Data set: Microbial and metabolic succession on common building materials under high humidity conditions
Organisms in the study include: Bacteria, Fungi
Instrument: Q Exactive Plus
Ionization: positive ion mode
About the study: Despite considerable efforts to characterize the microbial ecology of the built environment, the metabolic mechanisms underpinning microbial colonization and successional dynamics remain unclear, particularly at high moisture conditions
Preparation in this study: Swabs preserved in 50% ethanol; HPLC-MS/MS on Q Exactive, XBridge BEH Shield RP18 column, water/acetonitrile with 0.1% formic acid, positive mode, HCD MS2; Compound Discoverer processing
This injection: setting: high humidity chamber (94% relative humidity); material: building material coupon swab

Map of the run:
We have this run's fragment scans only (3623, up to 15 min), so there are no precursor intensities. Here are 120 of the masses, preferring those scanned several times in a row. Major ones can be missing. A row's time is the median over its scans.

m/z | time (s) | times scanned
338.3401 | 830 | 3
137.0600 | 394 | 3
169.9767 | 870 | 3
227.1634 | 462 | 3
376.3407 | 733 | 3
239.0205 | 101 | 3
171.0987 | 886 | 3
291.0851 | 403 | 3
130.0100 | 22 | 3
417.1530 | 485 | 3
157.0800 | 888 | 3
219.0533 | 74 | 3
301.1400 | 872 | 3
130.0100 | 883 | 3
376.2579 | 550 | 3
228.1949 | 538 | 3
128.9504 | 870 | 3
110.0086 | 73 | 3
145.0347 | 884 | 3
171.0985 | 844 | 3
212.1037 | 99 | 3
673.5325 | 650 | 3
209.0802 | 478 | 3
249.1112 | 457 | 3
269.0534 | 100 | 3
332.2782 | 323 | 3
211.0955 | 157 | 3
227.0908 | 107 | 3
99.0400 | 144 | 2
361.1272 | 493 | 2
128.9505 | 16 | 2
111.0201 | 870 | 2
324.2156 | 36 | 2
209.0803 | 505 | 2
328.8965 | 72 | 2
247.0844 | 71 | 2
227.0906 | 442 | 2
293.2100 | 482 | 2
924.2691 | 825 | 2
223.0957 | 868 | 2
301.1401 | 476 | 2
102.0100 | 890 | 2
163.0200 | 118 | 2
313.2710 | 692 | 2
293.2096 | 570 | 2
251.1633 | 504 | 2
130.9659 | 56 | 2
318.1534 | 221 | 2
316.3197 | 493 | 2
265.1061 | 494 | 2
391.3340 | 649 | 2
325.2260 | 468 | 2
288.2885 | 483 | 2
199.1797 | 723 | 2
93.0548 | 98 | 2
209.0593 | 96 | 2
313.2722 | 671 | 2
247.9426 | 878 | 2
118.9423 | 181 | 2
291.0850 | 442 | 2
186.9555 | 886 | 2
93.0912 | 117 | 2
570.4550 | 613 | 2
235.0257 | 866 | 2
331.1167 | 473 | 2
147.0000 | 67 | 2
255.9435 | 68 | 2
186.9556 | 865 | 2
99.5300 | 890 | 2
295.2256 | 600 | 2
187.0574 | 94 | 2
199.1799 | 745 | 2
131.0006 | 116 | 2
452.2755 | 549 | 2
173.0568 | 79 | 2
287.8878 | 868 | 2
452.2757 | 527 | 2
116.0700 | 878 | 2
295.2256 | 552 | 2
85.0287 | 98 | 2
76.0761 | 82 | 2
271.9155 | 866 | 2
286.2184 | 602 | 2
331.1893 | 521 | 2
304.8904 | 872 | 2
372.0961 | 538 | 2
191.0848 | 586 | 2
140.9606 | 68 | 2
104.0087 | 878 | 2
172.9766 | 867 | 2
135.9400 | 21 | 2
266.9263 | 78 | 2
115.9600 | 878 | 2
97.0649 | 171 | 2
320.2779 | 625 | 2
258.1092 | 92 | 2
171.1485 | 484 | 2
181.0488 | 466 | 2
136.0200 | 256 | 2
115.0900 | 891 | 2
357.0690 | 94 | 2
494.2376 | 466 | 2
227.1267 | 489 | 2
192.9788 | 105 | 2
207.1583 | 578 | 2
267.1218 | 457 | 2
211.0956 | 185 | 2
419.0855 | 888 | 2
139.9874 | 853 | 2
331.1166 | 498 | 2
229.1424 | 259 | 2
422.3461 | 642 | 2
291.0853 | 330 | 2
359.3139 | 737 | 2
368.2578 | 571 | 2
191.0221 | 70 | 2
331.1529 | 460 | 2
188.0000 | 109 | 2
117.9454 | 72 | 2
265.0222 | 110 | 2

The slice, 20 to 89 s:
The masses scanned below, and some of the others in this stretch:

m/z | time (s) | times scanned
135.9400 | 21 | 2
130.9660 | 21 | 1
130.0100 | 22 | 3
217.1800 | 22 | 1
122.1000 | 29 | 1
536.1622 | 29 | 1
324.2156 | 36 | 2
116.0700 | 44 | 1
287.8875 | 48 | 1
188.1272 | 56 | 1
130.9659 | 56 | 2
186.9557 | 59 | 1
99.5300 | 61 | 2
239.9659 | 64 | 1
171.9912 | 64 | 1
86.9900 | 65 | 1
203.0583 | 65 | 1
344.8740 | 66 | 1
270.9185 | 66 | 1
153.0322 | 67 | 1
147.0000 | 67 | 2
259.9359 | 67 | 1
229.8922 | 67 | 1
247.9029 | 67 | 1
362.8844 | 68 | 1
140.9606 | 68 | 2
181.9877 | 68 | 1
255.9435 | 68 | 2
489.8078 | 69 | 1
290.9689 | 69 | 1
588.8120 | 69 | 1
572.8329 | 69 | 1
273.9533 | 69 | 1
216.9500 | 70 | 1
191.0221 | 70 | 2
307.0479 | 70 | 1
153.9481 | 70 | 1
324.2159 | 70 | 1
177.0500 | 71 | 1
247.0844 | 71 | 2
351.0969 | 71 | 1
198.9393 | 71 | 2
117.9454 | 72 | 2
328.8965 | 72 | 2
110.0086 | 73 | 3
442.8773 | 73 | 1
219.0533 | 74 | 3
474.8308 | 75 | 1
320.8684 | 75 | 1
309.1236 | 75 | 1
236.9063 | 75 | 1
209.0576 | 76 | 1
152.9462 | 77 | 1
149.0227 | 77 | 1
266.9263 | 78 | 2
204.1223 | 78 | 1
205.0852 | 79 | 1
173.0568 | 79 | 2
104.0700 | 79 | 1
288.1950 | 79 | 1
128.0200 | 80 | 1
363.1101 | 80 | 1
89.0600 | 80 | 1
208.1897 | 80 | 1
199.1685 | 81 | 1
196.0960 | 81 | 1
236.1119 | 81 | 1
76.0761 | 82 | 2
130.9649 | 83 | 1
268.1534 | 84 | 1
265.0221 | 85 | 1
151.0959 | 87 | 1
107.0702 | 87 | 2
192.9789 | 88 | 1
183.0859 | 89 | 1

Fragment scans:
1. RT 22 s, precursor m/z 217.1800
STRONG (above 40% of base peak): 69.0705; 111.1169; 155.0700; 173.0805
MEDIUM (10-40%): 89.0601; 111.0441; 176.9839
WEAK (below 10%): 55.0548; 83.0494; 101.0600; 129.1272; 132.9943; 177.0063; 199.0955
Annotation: Likely formula C12H24O3 ([M+H]+, ion C12H25O3+). Estimated probability 0.78.
Possible structures for C12H24O3 [M+H]+ (probability): CC(C)C(=O)OCC(C)(C)C(O)C(C)C 0.19 | (1-hydroxy-2,2,4-trimethylpentan-3-yl) 2-methylpropanoate, CC(C)C(=O)OC(C(C)C)C(C)(C)CO 0.05 | 3-hydroxy-2,4,4-trimethylpentyl 2-methylpropanoate, CC(C)C(=O)OCC(C)C(O)C(C)(C)C 0.03 | not listed 0.73
Assigned peaks: 129.1272 = C8H17O+ (C4H8O2 lost) | 111.1169 = C8H15+ | 101.0600 = C5H9O2+ | 83.0494 = C5H7O+ | 69.0705 = C5H9+ | 55.0548 = C4H7+

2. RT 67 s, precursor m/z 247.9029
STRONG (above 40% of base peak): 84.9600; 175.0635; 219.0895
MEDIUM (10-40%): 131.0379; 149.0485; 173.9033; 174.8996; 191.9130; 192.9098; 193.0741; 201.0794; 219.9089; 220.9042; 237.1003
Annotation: Precursor loses CO to 219.9089, C2H2O3 to 173.9033. Formula: undetermined. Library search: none.

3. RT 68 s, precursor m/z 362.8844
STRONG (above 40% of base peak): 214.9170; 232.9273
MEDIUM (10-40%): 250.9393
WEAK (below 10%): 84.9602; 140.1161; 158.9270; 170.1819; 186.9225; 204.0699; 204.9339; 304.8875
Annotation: Reads as inorganic or metal-containing ion. Estimated probability 0.80.

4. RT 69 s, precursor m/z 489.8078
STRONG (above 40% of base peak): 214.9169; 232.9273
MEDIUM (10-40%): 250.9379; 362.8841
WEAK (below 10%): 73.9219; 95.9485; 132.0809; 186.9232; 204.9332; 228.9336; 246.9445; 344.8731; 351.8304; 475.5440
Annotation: Reads as inorganic or metal-containing ion. Estimated probability 0.80.

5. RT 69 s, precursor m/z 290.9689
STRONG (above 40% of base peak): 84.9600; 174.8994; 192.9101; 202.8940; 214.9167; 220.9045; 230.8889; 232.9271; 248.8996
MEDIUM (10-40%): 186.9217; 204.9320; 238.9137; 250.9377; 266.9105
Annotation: Reads as inorganic or metal-containing ion. Estimated probability 0.80.

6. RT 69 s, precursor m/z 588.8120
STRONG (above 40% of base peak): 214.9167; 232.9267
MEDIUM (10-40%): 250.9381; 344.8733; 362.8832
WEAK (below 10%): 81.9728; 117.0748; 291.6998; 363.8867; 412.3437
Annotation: Reads as inorganic or metal-containing ion. Estimated probability 0.80.

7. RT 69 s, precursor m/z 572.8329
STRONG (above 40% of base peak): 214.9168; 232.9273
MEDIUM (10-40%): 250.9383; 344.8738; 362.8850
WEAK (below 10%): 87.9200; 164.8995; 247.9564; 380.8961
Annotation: Reads as inorganic or metal-containing ion. Estimated probability 0.80.

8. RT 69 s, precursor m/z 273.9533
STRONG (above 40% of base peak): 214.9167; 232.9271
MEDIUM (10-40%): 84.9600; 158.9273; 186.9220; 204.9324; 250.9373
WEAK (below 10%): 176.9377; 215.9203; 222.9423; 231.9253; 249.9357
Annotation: Reads as inorganic or metal-containing ion. Estimated probability 0.80.

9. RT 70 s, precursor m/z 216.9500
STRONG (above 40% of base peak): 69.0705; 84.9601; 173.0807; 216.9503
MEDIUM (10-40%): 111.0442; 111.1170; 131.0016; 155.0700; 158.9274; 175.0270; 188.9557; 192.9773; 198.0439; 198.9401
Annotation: Reads as inorganic or metal-containing ion. This scan alone may not settle the call. Estimated probability 0.78.

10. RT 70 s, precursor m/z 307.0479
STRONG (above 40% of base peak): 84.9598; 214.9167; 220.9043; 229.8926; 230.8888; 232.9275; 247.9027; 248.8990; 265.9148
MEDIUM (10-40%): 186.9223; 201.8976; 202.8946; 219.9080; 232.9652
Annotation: Reads as inorganic or metal-containing ion. Estimated probability 0.80.

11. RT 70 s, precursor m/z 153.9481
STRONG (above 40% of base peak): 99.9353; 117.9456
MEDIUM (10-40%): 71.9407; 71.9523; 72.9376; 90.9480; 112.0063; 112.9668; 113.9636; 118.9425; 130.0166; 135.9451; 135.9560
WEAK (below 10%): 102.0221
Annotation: Reads as inorganic or metal-containing ion. Estimated probability 0.80.

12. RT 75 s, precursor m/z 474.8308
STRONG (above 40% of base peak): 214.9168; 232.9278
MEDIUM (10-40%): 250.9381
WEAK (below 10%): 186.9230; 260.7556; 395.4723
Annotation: Reads as inorganic or metal-containing ion. Estimated probability 0.80.

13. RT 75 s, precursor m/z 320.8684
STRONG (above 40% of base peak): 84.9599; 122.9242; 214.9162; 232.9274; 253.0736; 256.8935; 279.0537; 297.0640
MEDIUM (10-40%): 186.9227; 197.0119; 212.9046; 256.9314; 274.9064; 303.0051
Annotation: Reads as inorganic or metal-containing ion. Estimated probability 0.80.

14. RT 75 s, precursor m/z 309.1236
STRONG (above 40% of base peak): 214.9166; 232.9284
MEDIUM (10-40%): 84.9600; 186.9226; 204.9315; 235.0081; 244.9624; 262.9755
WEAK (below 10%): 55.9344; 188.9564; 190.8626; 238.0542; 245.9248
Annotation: Best ion formula, uncertain: C18H22KO2+. Another ion of the same compound would help confirm this. Some main peaks are unassigned, so the spectrum may be mixed.

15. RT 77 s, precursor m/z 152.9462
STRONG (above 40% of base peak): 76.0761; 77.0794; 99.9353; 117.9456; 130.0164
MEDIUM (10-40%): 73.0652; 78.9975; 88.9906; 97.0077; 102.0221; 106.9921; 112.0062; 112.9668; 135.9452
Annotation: Formula: undetermined. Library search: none.

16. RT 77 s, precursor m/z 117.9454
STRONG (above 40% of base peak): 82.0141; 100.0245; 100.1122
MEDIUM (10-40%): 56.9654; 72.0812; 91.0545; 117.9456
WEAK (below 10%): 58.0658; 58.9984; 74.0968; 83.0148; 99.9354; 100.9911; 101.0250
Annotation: Formula: undetermined. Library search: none.

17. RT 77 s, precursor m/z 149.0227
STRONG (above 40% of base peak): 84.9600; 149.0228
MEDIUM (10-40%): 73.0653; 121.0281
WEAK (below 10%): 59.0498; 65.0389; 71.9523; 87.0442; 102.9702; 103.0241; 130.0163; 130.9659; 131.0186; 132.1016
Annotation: Composition C8H5O3+; not identified further.

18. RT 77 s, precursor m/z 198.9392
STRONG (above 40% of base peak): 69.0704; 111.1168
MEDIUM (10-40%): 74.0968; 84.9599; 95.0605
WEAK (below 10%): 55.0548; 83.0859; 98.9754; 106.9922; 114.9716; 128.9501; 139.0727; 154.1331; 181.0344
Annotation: Formula: undetermined. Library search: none.

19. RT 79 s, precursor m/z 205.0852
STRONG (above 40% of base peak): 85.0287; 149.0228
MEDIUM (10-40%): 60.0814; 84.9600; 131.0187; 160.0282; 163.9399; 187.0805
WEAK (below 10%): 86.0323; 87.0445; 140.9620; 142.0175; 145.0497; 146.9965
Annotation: Best ion formula, uncertain: C12H13O3+. Estimated probability 0.78.
Possible structures for C12H14O4 [M+H-H2O]+ (probability): Monobutyl phthalate, CCCCOC(=O)c1ccccc1C(=O)O 0.26 | Diethyl phthalate, CCOC(=O)c1ccccc1C(=O)OCC 0.04 | not listed 0.70
Assigned peaks: 149.0228 = C8H5O3+ (C4H8 lost) | 87.0445 = C4H7O2+ | 85.0287 = C4H5O2+

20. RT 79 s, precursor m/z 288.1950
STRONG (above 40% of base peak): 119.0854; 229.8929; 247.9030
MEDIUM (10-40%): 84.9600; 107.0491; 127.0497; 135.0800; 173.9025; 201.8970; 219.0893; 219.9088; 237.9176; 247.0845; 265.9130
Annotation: Likely formula C18H22O2 ([M+NH4]+, ion C18H26NO2+). Some main peaks are unassigned, so the spectrum may be mixed.

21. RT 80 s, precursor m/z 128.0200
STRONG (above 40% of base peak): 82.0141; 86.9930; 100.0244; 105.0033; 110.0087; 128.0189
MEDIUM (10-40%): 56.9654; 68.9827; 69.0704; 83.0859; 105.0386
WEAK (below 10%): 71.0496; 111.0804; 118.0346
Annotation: Reads as magnesium adduct ion (MgC3H6NO3+). Estimated probability 0.56.

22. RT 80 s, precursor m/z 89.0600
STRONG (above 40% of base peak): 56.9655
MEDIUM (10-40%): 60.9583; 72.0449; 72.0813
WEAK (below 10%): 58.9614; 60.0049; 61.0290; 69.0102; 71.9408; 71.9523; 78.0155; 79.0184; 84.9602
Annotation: Small ions: 61.0290 C2H5O2+. Formula: undetermined. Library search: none.

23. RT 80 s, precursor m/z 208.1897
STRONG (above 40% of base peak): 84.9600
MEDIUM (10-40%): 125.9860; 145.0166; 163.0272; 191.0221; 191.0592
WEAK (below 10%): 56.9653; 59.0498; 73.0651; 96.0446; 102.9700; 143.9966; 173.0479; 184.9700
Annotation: Best ion formula, uncertain: C10H26NO3+. This scan alone may not settle the call. Some main peaks are unassigned, so the spectrum may be mixed.

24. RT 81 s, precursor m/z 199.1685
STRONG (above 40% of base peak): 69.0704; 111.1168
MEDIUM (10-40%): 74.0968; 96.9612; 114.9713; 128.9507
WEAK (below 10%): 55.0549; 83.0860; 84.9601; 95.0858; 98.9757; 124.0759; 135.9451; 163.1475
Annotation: Likely formula C12H22O2 ([M+H]+, ion C12H23O2+). Estimated probability 0.89.
Assigned peaks: 163.1475 = C12H19+ (2 H2O lost) | 111.1168 = C8H15+ (C4H8O2 lost) | 95.0858 = C7H11+ | 83.0860 = C6H11+ | 69.0704 = C5H9+ | 55.0549 = C4H7+

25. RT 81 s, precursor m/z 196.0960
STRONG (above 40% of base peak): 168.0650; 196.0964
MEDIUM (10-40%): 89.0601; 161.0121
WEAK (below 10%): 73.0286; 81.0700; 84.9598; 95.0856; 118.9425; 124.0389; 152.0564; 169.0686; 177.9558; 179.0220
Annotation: Likely formula C10H14NO3 ([M]+, ion C10H14NO3+). Estimated probability 0.87.
Possible structures for C10H14NO3 [M]+ (probability): CCOC(=O)c1ccc[n+](CCO)c1 (in silico) 0.13 | CCOC(=O)c1cc[n+](CCO)cc1 (in silico) 0.07 | not listed 0.80
Assigned peaks: 196.0964 = C10H14NO3+ (precursor) | 168.0650 = C8H10NO3+ (C2H4 lost) | 124.0389 = C6H6NO2+ (C4H8O lost) | 89.0601 = C4H9O2+

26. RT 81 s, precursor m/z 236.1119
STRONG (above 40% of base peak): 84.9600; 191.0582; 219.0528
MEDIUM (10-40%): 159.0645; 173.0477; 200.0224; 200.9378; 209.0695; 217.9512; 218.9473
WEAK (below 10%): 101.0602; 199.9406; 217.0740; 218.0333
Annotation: Likely formula C9H14O6 ([M+NH4]+, ion C9H18NO6+). Some main peaks are unassigned, so the spectrum may be mixed.

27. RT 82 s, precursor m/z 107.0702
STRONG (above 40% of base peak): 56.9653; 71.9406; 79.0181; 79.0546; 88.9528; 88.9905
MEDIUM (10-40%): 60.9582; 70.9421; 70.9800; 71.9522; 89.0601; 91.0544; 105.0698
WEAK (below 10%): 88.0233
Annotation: Composition C4H11O3+; not identified further. This scan alone may not settle the call. Some main peaks are unassigned, so the spectrum may be mixed.

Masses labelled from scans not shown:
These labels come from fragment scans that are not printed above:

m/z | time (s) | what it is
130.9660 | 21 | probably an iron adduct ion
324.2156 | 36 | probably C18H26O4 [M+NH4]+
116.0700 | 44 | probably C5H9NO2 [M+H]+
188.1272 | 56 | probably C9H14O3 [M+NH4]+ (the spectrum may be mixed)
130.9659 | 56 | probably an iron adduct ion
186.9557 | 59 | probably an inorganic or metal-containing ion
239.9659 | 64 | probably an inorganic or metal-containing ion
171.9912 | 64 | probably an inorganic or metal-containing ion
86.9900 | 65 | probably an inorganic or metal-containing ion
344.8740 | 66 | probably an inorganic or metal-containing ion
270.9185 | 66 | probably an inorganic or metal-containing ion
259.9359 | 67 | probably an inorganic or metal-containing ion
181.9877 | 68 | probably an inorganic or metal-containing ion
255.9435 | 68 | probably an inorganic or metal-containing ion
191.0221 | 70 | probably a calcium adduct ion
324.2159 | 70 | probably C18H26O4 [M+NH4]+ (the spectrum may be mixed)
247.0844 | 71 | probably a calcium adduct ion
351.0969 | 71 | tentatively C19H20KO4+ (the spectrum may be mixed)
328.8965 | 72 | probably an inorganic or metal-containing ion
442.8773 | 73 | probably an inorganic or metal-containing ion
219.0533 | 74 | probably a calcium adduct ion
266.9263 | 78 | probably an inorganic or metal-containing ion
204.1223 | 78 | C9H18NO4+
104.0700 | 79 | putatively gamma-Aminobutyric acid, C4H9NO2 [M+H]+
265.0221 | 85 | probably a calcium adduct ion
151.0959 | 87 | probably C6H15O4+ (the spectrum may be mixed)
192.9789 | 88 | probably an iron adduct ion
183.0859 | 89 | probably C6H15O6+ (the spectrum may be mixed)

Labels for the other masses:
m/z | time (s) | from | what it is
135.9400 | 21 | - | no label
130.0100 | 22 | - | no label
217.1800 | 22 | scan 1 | probably C12H24O3 [M+H]+
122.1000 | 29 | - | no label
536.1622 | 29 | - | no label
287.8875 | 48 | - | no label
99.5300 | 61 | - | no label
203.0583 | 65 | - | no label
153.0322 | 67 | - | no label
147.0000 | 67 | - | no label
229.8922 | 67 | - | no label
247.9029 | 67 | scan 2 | no label
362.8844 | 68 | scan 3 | probably an inorganic or metal-containing ion
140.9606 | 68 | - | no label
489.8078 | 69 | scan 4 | probably an inorganic or metal-containing ion
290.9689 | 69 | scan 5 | probably an inorganic or metal-containing ion
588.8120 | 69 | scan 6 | probably an inorganic or metal-containing ion
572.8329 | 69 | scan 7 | probably an inorganic or metal-containing ion
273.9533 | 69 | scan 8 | probably an inorganic or metal-containing ion
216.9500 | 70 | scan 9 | probably an inorganic or metal-containing ion
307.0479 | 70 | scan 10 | probably an inorganic or metal-containing ion
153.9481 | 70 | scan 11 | probably an inorganic or metal-containing ion
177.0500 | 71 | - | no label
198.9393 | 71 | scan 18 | no label
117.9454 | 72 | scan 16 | no label
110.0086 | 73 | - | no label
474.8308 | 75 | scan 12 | probably an inorganic or metal-containing ion
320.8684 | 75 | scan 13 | probably an inorganic or metal-containing ion
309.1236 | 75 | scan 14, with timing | probably [M+K]+ of the molecule that gives 288.1950 (C18H22O2)
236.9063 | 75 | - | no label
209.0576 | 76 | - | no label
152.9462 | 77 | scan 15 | no label
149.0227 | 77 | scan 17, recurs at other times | probably C8H5O3+ (perhaps background, or a peak's tail)
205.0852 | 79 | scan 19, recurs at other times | tentatively C12H13O3+ (perhaps background, or a peak's tail)
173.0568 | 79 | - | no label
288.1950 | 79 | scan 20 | probably C18H22O2 [M+NH4]+ (the spectrum may be mixed)
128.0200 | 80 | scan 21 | probably a magnesium adduct ion
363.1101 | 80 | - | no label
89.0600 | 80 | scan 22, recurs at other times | no label (perhaps background, or a peak's tail)
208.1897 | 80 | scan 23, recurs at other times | tentatively C10H26NO3+ (the spectrum may be mixed) (perhaps background, or a peak's tail)
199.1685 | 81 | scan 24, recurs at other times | probably C12H22O2 [M+H]+ (perhaps background, or a peak's tail)
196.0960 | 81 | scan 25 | probably C10H14NO3 [M]+
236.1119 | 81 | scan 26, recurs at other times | probably C9H14O6 [M+NH4]+ (the spectrum may be mixed) (perhaps background, or a peak's tail)
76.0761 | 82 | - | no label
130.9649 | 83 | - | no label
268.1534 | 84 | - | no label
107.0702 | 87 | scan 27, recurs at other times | probably C4H11O3+ (the spectrum may be mixed) (perhaps background, or a peak's tail)

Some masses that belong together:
- At 79 s, 2 masses probably come from one molecule, C18H22O2: 288.1950 [M+NH4]+ and 309.1236 [M+K]+.